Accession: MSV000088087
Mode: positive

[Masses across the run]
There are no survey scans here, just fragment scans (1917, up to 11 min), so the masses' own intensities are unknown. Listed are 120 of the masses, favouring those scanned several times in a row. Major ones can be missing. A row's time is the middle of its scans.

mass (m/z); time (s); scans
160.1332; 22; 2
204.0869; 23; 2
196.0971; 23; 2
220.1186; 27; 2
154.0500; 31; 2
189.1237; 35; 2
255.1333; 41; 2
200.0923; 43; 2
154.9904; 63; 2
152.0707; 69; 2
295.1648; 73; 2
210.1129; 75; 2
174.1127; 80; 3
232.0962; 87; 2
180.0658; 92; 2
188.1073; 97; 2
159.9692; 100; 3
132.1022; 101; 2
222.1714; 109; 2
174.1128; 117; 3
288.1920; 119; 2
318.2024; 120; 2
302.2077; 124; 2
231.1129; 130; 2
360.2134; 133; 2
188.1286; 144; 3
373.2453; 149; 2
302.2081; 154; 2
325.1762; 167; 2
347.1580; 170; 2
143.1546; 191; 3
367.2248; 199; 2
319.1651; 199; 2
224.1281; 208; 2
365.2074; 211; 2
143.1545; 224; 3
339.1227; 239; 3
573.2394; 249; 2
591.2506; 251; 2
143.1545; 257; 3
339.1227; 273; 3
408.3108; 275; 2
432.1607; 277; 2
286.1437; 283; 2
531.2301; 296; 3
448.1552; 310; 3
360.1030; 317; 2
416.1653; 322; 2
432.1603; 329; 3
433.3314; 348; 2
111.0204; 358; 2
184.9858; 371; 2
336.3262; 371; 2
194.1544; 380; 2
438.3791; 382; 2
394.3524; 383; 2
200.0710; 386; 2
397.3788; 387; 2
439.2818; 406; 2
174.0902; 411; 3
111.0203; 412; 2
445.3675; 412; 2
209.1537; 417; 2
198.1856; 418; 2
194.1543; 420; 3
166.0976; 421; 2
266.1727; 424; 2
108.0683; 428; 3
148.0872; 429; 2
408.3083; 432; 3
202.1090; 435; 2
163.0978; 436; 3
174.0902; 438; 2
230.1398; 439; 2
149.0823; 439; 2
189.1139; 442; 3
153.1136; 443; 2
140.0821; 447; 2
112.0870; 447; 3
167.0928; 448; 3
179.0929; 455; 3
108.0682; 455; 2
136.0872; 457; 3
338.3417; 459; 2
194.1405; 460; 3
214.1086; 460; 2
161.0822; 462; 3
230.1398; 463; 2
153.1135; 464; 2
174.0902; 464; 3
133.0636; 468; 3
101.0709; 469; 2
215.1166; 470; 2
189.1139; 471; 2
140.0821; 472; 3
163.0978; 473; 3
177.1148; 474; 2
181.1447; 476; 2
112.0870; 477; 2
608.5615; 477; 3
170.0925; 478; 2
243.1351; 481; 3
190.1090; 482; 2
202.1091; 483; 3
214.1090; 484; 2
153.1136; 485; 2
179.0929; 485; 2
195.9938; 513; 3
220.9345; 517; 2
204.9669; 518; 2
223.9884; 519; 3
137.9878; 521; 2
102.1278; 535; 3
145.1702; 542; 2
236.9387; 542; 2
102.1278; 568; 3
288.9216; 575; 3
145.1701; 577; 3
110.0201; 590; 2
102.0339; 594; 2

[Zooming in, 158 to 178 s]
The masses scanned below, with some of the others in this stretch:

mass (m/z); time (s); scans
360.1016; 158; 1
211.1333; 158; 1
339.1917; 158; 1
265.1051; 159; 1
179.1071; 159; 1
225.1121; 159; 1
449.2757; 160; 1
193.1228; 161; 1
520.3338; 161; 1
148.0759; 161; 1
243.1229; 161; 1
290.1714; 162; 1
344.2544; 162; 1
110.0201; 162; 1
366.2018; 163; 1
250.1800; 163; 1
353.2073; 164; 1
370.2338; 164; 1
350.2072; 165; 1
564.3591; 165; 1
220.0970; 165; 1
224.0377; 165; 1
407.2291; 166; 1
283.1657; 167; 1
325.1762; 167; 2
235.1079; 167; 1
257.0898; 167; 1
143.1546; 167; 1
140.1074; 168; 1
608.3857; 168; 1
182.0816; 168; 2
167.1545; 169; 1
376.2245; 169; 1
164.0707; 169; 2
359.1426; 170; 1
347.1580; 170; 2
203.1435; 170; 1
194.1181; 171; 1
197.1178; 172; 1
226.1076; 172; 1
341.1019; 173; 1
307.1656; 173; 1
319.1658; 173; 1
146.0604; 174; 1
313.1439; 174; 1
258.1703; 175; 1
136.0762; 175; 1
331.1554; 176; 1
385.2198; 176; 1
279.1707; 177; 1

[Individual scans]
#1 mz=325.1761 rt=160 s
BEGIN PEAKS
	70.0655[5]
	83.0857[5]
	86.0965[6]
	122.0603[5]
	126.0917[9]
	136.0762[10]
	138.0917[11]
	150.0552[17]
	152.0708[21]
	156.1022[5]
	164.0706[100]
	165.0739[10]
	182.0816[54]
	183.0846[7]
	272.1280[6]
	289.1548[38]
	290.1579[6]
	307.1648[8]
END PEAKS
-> C16H25N2O5+; most likely C16H24N2O5 as [M+H]+. No structure assigned. This scan alone may not settle the call. Estimated probability 0.77.
Annotated peaks:
70.0655 C4H8N+
83.0857 C6H11+
86.0965 C5H12N+
122.0603 C7H8NO+
126.0917 C7H12NO+ loss of C9H13NO4
136.0762 C8H10NO+ loss of C8H15NO4
138.0917 C8H12NO+ loss of C8H13NO4
150.0552 C8H8NO2+ loss of C8H17NO3
152.0708 C8H10NO2+ loss of C8H15NO3
156.1022 C8H14NO2+ loss of C8H11NO3
164.0706 C9H10NO2+ loss of C7H15NO3
182.0816 C9H12NO3+ loss of C7H13NO2
272.1280 C16H18NO3+ loss of 2 H2O + NH3
289.1548 C16H21N2O3+ loss of 2 H2O
307.1648 C16H23N2O4+ loss of H2O

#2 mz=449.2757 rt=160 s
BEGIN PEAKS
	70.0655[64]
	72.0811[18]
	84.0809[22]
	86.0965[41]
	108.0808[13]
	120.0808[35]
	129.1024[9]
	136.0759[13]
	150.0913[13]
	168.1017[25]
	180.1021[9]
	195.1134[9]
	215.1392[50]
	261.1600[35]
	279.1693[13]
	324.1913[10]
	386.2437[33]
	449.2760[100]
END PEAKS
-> Ion formula probably C23H37N4O5+. This scan alone may not settle the call. Estimated probability 0.69.
Annotated peaks:
70.0655 C4H8N+
72.0811 C4H10N+
84.0809 C5H10N+
86.0965 C5H12N+
108.0808 C7H10N+
120.0808 C8H10N+
129.1024 C6H13N2O+
136.0759 C8H10NO+
150.0913 C9H12NO+
168.1017 C9H14NO2+
180.1021 C10H14NO2+
195.1134 C10H15N2O2+
215.1392 C10H19N2O3+
261.1600 C15H21N2O2+ loss of C8H16N2O3
324.1913 C16H26N3O4+ loss of C7H11NO
386.2437 C22H32N3O3+ loss of CH5NO2
449.2760 C23H37N4O5+ precursor

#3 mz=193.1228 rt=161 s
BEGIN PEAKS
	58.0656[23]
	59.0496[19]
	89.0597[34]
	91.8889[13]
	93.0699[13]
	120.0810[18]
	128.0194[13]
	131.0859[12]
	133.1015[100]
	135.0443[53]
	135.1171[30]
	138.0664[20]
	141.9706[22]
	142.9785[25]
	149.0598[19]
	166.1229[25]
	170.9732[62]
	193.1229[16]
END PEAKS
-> Precursor loses C2H4O2 to 133.1015. By mass alone: 138.0664 C6H8N3O+, 135.1171 C10H15+, 133.1015 C10H13+, 131.0859 C10H11+, 120.0810 C8H10N+, 93.0699 C7H9+, 89.0597 C4H9O2+, 59.0496 C3H7O+, 58.0656 C3H8N+. Commonly read as 120.0810 (phenylalanine immonium), 89.0597 (polyethylene glycol unit), though other structures fit. No confident formula. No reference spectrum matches.

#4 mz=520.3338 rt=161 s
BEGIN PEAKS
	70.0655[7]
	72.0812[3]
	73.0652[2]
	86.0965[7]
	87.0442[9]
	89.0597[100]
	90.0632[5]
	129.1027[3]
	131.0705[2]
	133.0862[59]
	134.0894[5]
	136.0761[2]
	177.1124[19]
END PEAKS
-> Composition C22H50NO12+; not identified further. Estimated probability 0.98.
Annotated peaks:
87.0442 C4H7O2+
89.0597 C4H9O2+
133.0862 C6H13O3+
177.1124 C8H17O4+

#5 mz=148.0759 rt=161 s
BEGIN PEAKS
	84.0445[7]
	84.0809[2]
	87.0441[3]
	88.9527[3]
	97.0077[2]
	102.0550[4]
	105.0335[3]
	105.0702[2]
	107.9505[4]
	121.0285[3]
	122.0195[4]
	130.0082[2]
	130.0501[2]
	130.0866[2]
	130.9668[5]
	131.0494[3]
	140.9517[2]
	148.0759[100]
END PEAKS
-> C9H10NO+; most likely C9H9NO as [M+H]+. No structure assigned.

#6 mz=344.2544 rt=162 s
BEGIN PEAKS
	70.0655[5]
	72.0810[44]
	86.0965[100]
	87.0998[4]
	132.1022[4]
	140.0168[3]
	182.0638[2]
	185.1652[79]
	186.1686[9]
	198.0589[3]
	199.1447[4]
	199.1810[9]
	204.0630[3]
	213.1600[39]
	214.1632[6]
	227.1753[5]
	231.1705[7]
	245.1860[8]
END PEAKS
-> C17H34N3O4+; most likely C17H33N3O4 as [M+H]+. No structure assigned. Estimated probability 0.99. Likely class: Polypeptides.
Ranked candidates for C17H33N3O4 [M+H]+:
Val-Ile-Ile, CCC(C)C(NC(=O)C(NC(=O)C(N)C(C)C)C(C)CC)C(=O)O: 0.06
Val-Ile-Leu, CCC(C)C(NC(=O)C(N)C(C)C)C(=O)NC(CC(C)C)C(=O)O: 0.04
Val-Leu-Ile, CCC(C)C(NC(=O)C(CC(C)C)NC(=O)C(N)C(C)C)C(=O)O: 0.03
something else: 0.87
Annotated peaks:
70.0655 C4H8N+
72.0810 C4H10N+
86.0965 C5H12N+
132.1022 C6H14NO2+
185.1652 C10H21N2O+ loss of C7H13NO3
199.1810 C11H23N2O+ loss of C6H11NO3
213.1600 C11H21N2O2+ loss of C6H13NO2
227.1753 C12H23N2O2+ loss of C5H11NO2
231.1705 C11H23N2O3+ loss of C6H11NO
245.1860 C12H25N2O3+ loss of C5H9NO

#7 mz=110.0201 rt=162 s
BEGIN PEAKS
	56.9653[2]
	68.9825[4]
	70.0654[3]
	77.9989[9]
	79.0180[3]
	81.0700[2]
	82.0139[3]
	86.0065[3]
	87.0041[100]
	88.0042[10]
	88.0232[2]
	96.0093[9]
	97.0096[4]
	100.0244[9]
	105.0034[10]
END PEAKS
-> Reads as inorganic or metal-containing ion. Estimated probability 0.91.

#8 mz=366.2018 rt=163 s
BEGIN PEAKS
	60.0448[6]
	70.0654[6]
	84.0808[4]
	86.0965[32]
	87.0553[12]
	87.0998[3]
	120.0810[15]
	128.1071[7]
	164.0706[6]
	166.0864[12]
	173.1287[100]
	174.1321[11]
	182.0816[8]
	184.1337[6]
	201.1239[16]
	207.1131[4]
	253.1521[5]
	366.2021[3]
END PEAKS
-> [M+H]+ of C18H27N3O5; a weak lead is Ser-Leu-Phe, CC(C)CC(NC(=O)C(N)CO)C(=O)NC(Cc1ccccc1)C(=O)O or something close to it. Estimated probability 0.53. Likely class: Polypeptides.
Ranked candidates for C18H27N3O5 [M+H]+:
Ser-Leu-Phe, CC(C)CC(NC(=O)C(N)CO)C(=O)NC(Cc1ccccc1)C(=O)O: 0.26
Ser-Ile-Phe, CCC(C)C(NC(=O)C(N)CO)C(=O)NC(Cc1ccccc1)C(=O)O: 0.07
something else: 0.67
Annotated peaks:
60.0448 C2H6NO+
70.0654 C4H8N+
84.0808 C5H10N+
86.0965 C5H12N+
87.0553 C3H7N2O+
120.0810 C8H10N+
128.1071 C7H14NO+
164.0706 C9H10NO2+
166.0864 C9H12NO2+
173.1287 C8H17N2O2+ loss of C10H11NO3
182.0816 C9H12NO3+ loss of C9H16N2O2
184.1337 C10H18NO2+ loss of C8H10N2O3
201.1239 C9H17N2O3+ loss of C9H11NO2
366.2021 C18H28N3O5+ precursor

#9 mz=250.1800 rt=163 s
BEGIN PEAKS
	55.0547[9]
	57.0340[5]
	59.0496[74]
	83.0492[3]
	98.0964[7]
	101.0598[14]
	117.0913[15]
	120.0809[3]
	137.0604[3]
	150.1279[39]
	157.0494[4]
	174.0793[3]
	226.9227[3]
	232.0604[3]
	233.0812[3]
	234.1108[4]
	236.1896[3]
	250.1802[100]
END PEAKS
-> Composition C15H24NO2+; not identified further. Estimated probability 1.00.
Annotated peaks:
55.0547 C4H7+ loss of C11H17NO2
57.0340 C3H5O+ loss of C12H19NO
59.0496 C3H7O+ loss of C12H17NO
83.0492 C5H7O+ loss of C10H17NO
98.0964 C6H12N+ loss of C9H12O2
101.0598 C5H9O2+ loss of C10H15N
117.0913 C6H13O2+ loss of C9H11N
120.0809 C8H10N+ loss of C7H14O2
137.0604 C8H9O2+ loss of C7H15N
150.1279 C10H16N+ loss of C5H8O2
250.1802 C15H24NO2+ precursor

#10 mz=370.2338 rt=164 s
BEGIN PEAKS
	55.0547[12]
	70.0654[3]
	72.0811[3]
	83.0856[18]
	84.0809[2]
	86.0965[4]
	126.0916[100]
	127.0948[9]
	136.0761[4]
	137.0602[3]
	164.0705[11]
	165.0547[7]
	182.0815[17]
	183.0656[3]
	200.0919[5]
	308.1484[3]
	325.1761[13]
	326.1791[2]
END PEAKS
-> Ion formula probably C18H32N3O5+. This ion alone may not settle the call. Estimated probability 0.61.
Annotated peaks:
55.0547 C4H7+
83.0856 C6H11+
86.0965 C5H12N+
126.0916 C7H12NO+
136.0761 C8H10NO+
164.0705 C9H10NO2+
165.0547 C9H9O3+
182.0815 C9H12NO3+ loss of C9H20N2O2
200.0919 C9H14NO4+ loss of C9H18N2O
325.1761 C16H25N2O5+ loss of C2H7N

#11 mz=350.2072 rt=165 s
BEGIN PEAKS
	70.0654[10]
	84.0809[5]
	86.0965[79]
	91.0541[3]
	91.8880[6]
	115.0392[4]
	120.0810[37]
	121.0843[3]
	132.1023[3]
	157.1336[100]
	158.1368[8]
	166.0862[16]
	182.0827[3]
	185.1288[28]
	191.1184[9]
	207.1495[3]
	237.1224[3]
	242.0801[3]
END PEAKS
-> [M+H]+ of C18H27N3O4; probably Ile-Ala-Phe, CCC(C)C(N)C(=O)NC(C)C(=O)NC(Cc1ccccc1)C(=O)O or a near isomer. Estimated probability 0.71.
Annotated peaks:
70.0654 C4H8N+
84.0809 C5H10N+
86.0965 C5H12N+
120.0810 C8H10N+
157.1336 C8H17N2O+ loss of C10H11NO3
166.0862 C9H12NO2+ loss of C9H16N2O2
185.1288 C9H17N2O2+ loss of C9H11NO2
191.1184 C11H15N2O+ loss of C7H13NO3

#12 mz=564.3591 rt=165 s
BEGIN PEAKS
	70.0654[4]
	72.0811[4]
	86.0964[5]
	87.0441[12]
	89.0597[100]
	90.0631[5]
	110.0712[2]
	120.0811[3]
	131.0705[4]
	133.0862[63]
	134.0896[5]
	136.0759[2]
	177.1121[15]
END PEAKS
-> Composition C24H54NO13+; not identified further. Estimated probability 1.00. Likely class: Organooxygen compounds.
Annotated peaks:
87.0441 C4H7O2+
89.0597 C4H9O2+
131.0705 C6H11O3+
133.0862 C6H13O3+
177.1121 C8H17O4+

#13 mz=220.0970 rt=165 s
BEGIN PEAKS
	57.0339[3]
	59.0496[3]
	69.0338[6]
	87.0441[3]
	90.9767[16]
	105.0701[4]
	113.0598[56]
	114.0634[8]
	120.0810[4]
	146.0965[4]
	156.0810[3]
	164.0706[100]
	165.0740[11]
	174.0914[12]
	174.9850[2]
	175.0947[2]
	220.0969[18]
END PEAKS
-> Composition C12H14NO3+; not identified further. Estimated probability 0.98.
Annotated peaks:
69.0338 C4H5O+ loss of C8H9NO2
105.0701 C8H9+ loss of C4H5NO3
113.0598 C6H9O2+ loss of C6H5NO
120.0810 C8H10N+ loss of C4H4O3
146.0965 C10H12N+ loss of C2H2O3
164.0706 C9H10NO2+ loss of C3H4O
174.0914 C11H12NO+ loss of CH2O2
220.0969 C12H14NO3+ precursor

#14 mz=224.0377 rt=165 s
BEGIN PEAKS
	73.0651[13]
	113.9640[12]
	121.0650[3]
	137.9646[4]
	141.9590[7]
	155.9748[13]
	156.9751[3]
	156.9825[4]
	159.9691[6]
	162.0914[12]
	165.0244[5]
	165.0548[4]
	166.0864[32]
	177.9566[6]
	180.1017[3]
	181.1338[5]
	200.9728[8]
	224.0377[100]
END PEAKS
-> Precursor loses C5H8 to 155.9748. By mass alone: 121.0650 C8H9O+. No confident formula. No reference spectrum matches.

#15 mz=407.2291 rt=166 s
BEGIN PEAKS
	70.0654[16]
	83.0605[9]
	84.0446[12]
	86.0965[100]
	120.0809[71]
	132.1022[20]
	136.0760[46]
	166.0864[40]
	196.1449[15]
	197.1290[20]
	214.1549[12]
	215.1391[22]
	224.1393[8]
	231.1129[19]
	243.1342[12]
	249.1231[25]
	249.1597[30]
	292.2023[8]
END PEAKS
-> [M+H]+ of C20H30N4O5; a weak lead is Gln-Leu-Phe, CC(C)CC(NC(=O)C(N)CCC(N)=O)C(=O)NC(Cc1ccccc1)C(=O)O or something close to it. Estimated probability 0.52. Likely class: Polypeptides.
Annotated peaks:
70.0654 C4H8N+
83.0605 C4H7N2+
84.0446 C4H6NO+
86.0965 C5H12N+
120.0809 C8H10N+
132.1022 C6H14NO2+
136.0760 C8H10NO+
166.0864 C9H12NO2+
196.1449 C10H18N3O+
197.1290 C10H17N2O2+
214.1549 C10H20N3O2+ loss of C10H11NO3
215.1391 C10H19N2O3+ loss of C10H12N2O2
224.1393 C11H18N3O2+ loss of C9H13NO3
231.1129 C13H15N2O2+ loss of C7H16N2O3
243.1342 C11H19N2O4+ loss of C9H12N2O
249.1231 C13H17N2O3+ loss of C7H14N2O2
249.1597 C14H21N2O2+ loss of C6H10N2O3
292.2023 C16H26N3O2+ loss of C4H5NO3

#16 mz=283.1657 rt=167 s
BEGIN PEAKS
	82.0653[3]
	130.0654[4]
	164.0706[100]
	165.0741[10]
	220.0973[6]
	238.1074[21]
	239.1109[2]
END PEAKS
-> Ion formula probably C14H23N2O4+. Estimated probability 0.84.
Annotated peaks:
130.0654 C9H8N+
164.0706 C9H10NO2+ loss of C5H13NO2
220.0973 C12H14NO3+
238.1074 C12H16NO4+ loss of C2H7N

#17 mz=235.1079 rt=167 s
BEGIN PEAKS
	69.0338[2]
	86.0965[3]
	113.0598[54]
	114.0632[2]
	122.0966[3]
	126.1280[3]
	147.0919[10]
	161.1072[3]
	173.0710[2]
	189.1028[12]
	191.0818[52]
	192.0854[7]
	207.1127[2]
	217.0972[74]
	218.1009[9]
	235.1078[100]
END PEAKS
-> Tentatively 4-(2-hydroxyethyl)-6,7-dimethyl-1H-quinoxaline-2,3-dione, Cc1cc2[nH]c(=O)c(=O)n(CCO)c2cc1C (C12H14N2O3, [M+H]+). Estimated probability 0.53.
Ranked candidates for C12H14N2O3 [M+H]+:
4-(2-hydroxyethyl)-6,7-dimethyl-1H-quinoxaline-2,3-dione, Cc1cc2[nH]c(=O)c(=O)n(CCO)c2cc1C: 0.53
something else: 0.47
Annotated peaks:
113.0598 C6H9O2+ loss of C6H6N2O
122.0966 C8H12N+ loss of C4H3NO3
147.0919 C9H11N2+ loss of C3H4O3
161.1072 C10H13N2+ loss of C2H2O3
189.1028 C11H13N2O+ loss of CH2O2
191.0818 C10H11N2O2+ loss of C2H4O
217.0972 C12H13N2O2+ loss of H2O
235.1078 C12H15N2O3+ precursor

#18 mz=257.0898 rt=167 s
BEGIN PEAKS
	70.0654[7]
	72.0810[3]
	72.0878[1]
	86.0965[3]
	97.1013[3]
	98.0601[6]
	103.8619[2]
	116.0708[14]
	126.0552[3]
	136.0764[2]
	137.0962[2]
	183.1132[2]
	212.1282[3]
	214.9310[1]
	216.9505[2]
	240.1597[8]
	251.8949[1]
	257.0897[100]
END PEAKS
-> Comes out with scan 17, and together they fit one molecule, C12H14N2O3, as [M+H]+ there and [M+Na]+ here. The ion is then C12H14N2NaO3+.
Annotated peaks:
70.0654 C4H8N+ loss of C8H6NNaO3
72.0810 C4H10N+ loss of C8H4NNaO3
98.0601 C5H8NO+ loss of C7H6NNaO2
116.0708 C5H10NO2+ loss of C7H4NNaO
126.0552 C6H8NO2+ loss of C6H6NNaO
136.0764 C8H10NO+ loss of C4H4NNaO2
137.0962 C9H13O+ loss of C3HN2NaO2
257.0897 C12H14N2NaO3+ precursor

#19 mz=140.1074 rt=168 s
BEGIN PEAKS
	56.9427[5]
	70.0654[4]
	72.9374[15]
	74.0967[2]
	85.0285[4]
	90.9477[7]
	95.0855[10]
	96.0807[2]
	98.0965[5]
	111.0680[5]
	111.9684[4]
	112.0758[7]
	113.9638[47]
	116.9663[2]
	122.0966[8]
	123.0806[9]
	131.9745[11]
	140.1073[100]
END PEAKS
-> Ion formula probably C8H14NO+.

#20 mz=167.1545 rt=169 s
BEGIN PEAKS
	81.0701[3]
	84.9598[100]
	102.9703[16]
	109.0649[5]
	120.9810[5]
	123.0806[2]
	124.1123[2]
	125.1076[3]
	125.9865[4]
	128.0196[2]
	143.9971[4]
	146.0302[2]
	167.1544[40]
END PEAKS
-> Ion formula probably C10H19N2+. The call may need more than this one scan. Much of the strong signal is not assigned to this ion.

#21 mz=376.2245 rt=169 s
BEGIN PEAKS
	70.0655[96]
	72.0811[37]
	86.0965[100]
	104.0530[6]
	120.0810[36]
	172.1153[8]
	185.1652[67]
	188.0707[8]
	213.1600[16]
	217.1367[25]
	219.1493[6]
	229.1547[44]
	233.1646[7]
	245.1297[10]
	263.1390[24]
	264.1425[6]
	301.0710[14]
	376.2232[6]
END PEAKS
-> C20H30N3O4+; most likely C20H29N3O4 as [M+H]+. No structure assigned. Estimated probability 0.71.
Annotated peaks:
70.0655 C4H8N+
72.0811 C4H10N+
86.0965 C5H12N+
120.0810 C8H10N+
185.1652 C10H21N2O+ loss of C10H9NO3
188.0707 C11H10NO2+ loss of C9H20N2O2
213.1600 C11H21N2O2+ loss of C9H9NO2
219.1493 C13H19N2O+ loss of C7H11NO3
229.1547 C11H21N2O3+ loss of C9H9NO
233.1646 C14H21N2O+ loss of C6H9NO3
245.1297 C14H17N2O2+ loss of C6H13NO2
263.1390 C14H19N2O3+ loss of C6H11NO
376.2232 C20H30N3O4+ precursor

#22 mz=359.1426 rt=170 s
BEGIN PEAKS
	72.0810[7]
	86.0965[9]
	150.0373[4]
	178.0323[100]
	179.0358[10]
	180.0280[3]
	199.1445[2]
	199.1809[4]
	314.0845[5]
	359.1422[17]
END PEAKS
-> C19H23N2O3S+; most likely C19H22N2O3S as [M+H]+. No structure assigned. Estimated probability 0.91.
Ranked candidates for C19H22N2O3S [M+H]+:
CNCCN1C(=O)C(O)C(c2ccc(OC)cc2)Sc2ccccc21: 0.50
Deacetyl-O-demethyldiltiazem, CN(C)CCN1C(=O)C(O)C(c2ccc(O)cc2)Sc2ccccc21: 0.24
something else: 0.26
Annotated peaks:
72.0810 C4H10N+
86.0965 C5H12N+
150.0373 C8H8NS+
178.0323 C9H8NOS+ loss of C10H15NO2
314.0845 C17H16NO3S+ loss of C2H7N
359.1422 C19H23N2O3S+ precursor

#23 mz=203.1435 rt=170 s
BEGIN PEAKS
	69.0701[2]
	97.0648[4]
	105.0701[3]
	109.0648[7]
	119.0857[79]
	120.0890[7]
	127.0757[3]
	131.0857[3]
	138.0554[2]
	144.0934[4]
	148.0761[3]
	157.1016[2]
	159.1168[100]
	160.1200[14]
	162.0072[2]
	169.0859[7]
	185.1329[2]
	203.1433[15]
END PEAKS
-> Composition C14H19O+; not identified further. Estimated probability 0.99.
Annotated peaks:
97.0648 C6H9O+ loss of C8H10
109.0648 C7H9O+ loss of C7H10
119.0857 C9H11+ loss of C5H8O
159.1168 C12H15+ loss of C2H4O
203.1433 C14H19O+ precursor

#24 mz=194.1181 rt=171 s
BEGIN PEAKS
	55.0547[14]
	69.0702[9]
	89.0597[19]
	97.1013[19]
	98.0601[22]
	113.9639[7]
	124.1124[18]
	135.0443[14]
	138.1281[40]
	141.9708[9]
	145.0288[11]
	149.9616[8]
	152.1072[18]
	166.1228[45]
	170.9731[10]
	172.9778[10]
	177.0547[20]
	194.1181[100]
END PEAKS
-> Ion formula probably C11H16NO2+. This scan alone may not settle the call. Estimated probability 0.76.
Annotated peaks:
55.0547 C4H7+ loss of C7H9NO2
69.0702 C5H9+ loss of C6H7NO2
97.1013 C7H13+ loss of C4H3NO2
98.0601 C5H8NO+ loss of C6H8O
124.1124 C8H14N+ loss of C3H2O2
135.0443 C8H7O2+ loss of C3H9N
138.1281 C9H16N+ loss of C2O2
152.1072 C9H14NO+ loss of C2H2O
166.1228 C10H16NO+ loss of CO
194.1181 C11H16NO2+ precursor

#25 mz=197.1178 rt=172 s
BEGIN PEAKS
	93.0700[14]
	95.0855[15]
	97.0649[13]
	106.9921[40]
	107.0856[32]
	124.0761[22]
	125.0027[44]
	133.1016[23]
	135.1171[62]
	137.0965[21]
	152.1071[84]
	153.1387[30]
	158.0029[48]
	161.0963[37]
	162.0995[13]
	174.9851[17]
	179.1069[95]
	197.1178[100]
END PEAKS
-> Precursor loses H2O to 179.1069, 2 H2O to 161.0963, C2H4O2 to 137.0965, CH2O2 + H2O to 133.1016. By mass alone: 152.1071 C9H14NO+, 137.0965 C9H13O+, 135.1171 C10H15+, 133.1016 C10H13+, 124.0761 C7H10NO+, 107.0856 C8H11+, 97.0649 C6H9O+, 95.0855 C7H11+, 93.0700 C7H9+. No confident formula. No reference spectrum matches.

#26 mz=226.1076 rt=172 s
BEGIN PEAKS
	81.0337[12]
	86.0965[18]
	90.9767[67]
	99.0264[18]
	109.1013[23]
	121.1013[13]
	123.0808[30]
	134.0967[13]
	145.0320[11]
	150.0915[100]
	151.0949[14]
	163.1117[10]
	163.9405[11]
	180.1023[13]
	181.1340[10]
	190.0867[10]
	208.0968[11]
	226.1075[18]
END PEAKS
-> C11H16NO4+; most likely C11H15NO4 as [M+H]+. No structure assigned. Estimated probability 0.74.
Annotated peaks:
81.0337 C5H5O+ loss of C6H11NO3
86.0965 C5H12N+ loss of C6H4O4
109.1013 C8H13+ loss of C3H3NO4
121.1013 C9H13+ loss of C2H3NO4
123.0808 C8H11O+ loss of C3H5NO3
134.0967 C9H12N+ loss of C2H4O4
150.0915 C9H12NO+ loss of C2H4O3
180.1023 C10H14NO2+ loss of CH2O2
190.0867 C11H12NO2+ loss of 2 H2O
208.0968 C11H14NO3+ loss of H2O
226.1075 C11H16NO4+ precursor

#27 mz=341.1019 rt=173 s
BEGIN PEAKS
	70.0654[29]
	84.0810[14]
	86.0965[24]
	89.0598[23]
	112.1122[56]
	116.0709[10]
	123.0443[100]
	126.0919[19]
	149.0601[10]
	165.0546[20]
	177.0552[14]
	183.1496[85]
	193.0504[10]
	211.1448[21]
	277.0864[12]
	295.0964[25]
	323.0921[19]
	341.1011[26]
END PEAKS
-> Precursor loses H2O to 323.0921, CH2O2 to 295.0964, CH2O2 + H2O to 277.0864. By mass alone: 126.0919 C7H12NO+, 123.0443 C7H7O2+, 116.0709 C5H10NO2+, 112.1122 C7H14N+, 89.0598 C4H9O2+, 86.0965 C5H12N+, 84.0810 C5H10N+, 70.0654 C4H8N+. Commonly read as 89.0598 (polyethylene glycol unit), 86.0965 (leucine or isoleucine immonium), 70.0654 (proline immonium), though other structures fit. No confident formula. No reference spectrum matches.

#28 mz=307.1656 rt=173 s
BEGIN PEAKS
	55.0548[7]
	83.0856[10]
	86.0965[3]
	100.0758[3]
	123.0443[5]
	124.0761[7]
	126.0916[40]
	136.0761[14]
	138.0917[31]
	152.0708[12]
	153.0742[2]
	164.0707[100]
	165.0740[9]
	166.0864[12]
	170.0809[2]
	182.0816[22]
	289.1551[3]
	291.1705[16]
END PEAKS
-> Ion formula probably C16H23N2O4+. Estimated probability 0.51.
Annotated peaks:
55.0548 C4H7+
83.0856 C6H11+
123.0443 C7H7O2+ loss of C9H16N2O2
124.0761 C7H10NO+ loss of C9H13NO3
126.0916 C7H12NO+ loss of C9H11NO3
136.0761 C8H10NO+ loss of C8H13NO3
138.0917 C8H12NO+ loss of C8H11NO3
152.0708 C8H10NO2+ loss of C8H13NO2
164.0707 C9H10NO2+ loss of C7H13NO2
166.0864 C9H12NO2+ loss of C7H11NO2
182.0816 C9H12NO3+ loss of C7H11NO

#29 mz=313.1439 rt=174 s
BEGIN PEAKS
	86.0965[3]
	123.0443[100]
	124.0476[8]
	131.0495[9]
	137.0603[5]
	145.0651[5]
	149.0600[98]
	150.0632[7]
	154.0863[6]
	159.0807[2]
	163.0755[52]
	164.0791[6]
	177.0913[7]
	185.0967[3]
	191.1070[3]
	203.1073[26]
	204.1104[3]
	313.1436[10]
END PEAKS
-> Composition C19H21O4+; not identified further. Estimated probability 1.00.
Annotated peaks:
123.0443 C7H7O2+ loss of C12H14O2
131.0495 C9H7O+ loss of C10H14O3
137.0603 C8H9O2+ loss of C11H12O2
145.0651 C10H9O+ loss of C9H12O3
149.0600 C9H9O2+ loss of C10H12O2
163.0755 C10H11O2+ loss of C9H10O2
177.0913 C11H13O2+ loss of C8H8O2
203.1073 C13H15O2+ loss of C6H6O2
313.1436 C19H21O4+ precursor

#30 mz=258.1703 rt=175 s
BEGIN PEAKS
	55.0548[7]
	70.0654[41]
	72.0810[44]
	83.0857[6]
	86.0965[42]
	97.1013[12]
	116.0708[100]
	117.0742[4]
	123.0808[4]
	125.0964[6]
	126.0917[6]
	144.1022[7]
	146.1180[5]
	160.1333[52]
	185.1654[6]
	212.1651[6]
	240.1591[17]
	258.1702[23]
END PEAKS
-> C13H24NO4+; most likely C13H23NO4 as [M+H]+. No structure assigned. Estimated probability 0.90.
Ranked candidates for C13H23NO4 [M+H]+:
CCCCCC(O)CC(=O)N1CCCC1C(=O)O (in silico): 0.12
something else: 0.88
Annotated peaks:
55.0548 C4H7+
70.0654 C4H8N+ loss of C9H16O4
72.0810 C4H10N+ loss of C9H14O4
83.0857 C6H11+ loss of C7H13NO4
86.0965 C5H12N+ loss of C8H12O4
97.1013 C7H13+ loss of C6H11NO4
116.0708 C5H10NO2+ loss of C8H14O2
123.0808 C8H11O+ loss of C5H13NO3
125.0964 C8H13O+ loss of C5H11NO3
126.0917 C7H12NO+ loss of C6H12O3
144.1022 C7H14NO2+ loss of C6H10O2
146.1180 C7H16NO2+ loss of C6H8O2
160.1333 C8H18NO2+ loss of C5H6O2
212.1651 C12H22NO2+ loss of CH2O2
240.1591 C13H22NO3+ loss of H2O
258.1702 C13H24NO4+ precursor

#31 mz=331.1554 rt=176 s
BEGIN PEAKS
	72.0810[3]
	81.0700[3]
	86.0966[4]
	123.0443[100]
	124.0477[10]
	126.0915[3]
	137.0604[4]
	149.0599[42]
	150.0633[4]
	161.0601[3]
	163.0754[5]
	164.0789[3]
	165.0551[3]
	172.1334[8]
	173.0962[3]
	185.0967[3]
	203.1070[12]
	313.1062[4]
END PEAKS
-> C19H23O5+; most likely C19H22O5 as [M+H]+. No structure assigned. Estimated probability 0.80.
Annotated peaks:
123.0443 C7H7O2+
149.0599 C9H9O2+ loss of C10H14O3
163.0754 C10H11O2+ loss of C9H12O3
203.1070 C13H15O2+ loss of C6H8O3

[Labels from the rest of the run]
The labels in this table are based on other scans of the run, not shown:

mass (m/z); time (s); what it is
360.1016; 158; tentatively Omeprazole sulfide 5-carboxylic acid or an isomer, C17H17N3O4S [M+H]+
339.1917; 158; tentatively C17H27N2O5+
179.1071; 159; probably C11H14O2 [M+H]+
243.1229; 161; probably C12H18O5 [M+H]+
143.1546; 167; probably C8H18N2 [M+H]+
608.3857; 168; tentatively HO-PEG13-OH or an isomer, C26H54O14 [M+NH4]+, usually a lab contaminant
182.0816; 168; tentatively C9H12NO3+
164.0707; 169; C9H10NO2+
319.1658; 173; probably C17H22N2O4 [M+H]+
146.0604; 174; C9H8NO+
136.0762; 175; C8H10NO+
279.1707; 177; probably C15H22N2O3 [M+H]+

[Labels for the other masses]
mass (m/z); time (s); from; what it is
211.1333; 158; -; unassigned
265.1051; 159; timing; probably [M+Na]+ of the molecule that gives 243.1229 (C12H18O5)
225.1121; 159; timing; probably [M+H-H2O]+ of the molecule that gives 243.1229 (C12H18O5)
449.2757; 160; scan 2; tentatively C23H37N4O5+
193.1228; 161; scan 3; unassigned
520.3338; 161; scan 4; C22H50NO12+
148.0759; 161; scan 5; probably C9H9NO [M+H]+
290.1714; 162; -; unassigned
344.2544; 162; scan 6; probably C17H33N3O4 [M+H]+
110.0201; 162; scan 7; probably an inorganic or metal-containing ion
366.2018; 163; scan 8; tentatively Ser-Leu-Phe or an isomer, C18H27N3O5 [M+H]+
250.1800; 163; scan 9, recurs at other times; C15H24NO2+ (perhaps background, or a peak's tail)
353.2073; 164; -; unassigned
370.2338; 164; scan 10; tentatively C18H32N3O5+
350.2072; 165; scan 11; likely Ile-Ala-Phe or an isomer, C18H27N3O4 [M+H]+
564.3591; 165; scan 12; C24H54NO13+
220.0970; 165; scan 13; C12H14NO3+
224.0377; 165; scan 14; unassigned
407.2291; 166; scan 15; tentatively Gln-Leu-Phe or an isomer, C20H30N4O5 [M+H]+
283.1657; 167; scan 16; tentatively C14H23N2O4+
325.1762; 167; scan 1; probably C16H24N2O5 [M+H]+
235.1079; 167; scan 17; tentatively 4-(2-hydroxyethyl)-6,7-dimethyl-1H-quinoxaline-2,3-dione, C12H14N2O3 [M+H]+
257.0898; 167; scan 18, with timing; probably [M+Na]+ of the molecule that gives 235.1079 (C12H14N2O3)
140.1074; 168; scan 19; tentatively C8H14NO+
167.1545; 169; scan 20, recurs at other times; tentatively C10H19N2+ (the spectrum may be mixed) (perhaps background, or a peak's tail)
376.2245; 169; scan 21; probably C20H29N3O4 [M+H]+
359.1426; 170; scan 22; probably C19H22N2O3S [M+H]+
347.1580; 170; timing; probably [M+Na]+ of the molecule that gives 325.1762 (C16H24N2O5)
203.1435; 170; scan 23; C14H19O+
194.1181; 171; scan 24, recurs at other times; tentatively C11H16NO2+ (perhaps background, or a peak's tail)
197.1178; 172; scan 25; unassigned
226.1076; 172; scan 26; probably C11H15NO4 [M+H]+
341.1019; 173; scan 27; unassigned
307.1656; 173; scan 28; tentatively C16H23N2O4+
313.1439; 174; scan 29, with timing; probably [M+H-H2O]+ of the molecule that gives 331.1554 (C19H22O5)
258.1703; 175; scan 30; probably C13H23NO4 [M+H]+
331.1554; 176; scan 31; probably C19H22O5 [M+H]+
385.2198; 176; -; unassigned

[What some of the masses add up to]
- At 161 s, 3 masses probably come from one molecule, C12H18O5: 243.1229 [M+H]+, 265.1051 [M+Na]+ and 225.1121 [M+H-H2O]+.
- At 167 s, 2 masses probably come from one molecule, C16H24N2O5: 325.1762 [M+H]+ and 347.1580 [M+Na]+.
- At 167 s, 2 masses probably come from one molecule, tentatively 4-(2-hydroxyethyl)-6,7-dimethyl-1H-quinoxaline-2,3-dione (C12H14N2O3): 235.1079 [M+H]+ and 257.0898 [M+Na]+.
- At 176 s, 2 masses probably come from one molecule, C19H22O5: 331.1554 [M+H]+ and 313.1439 [M+H-H2O]+.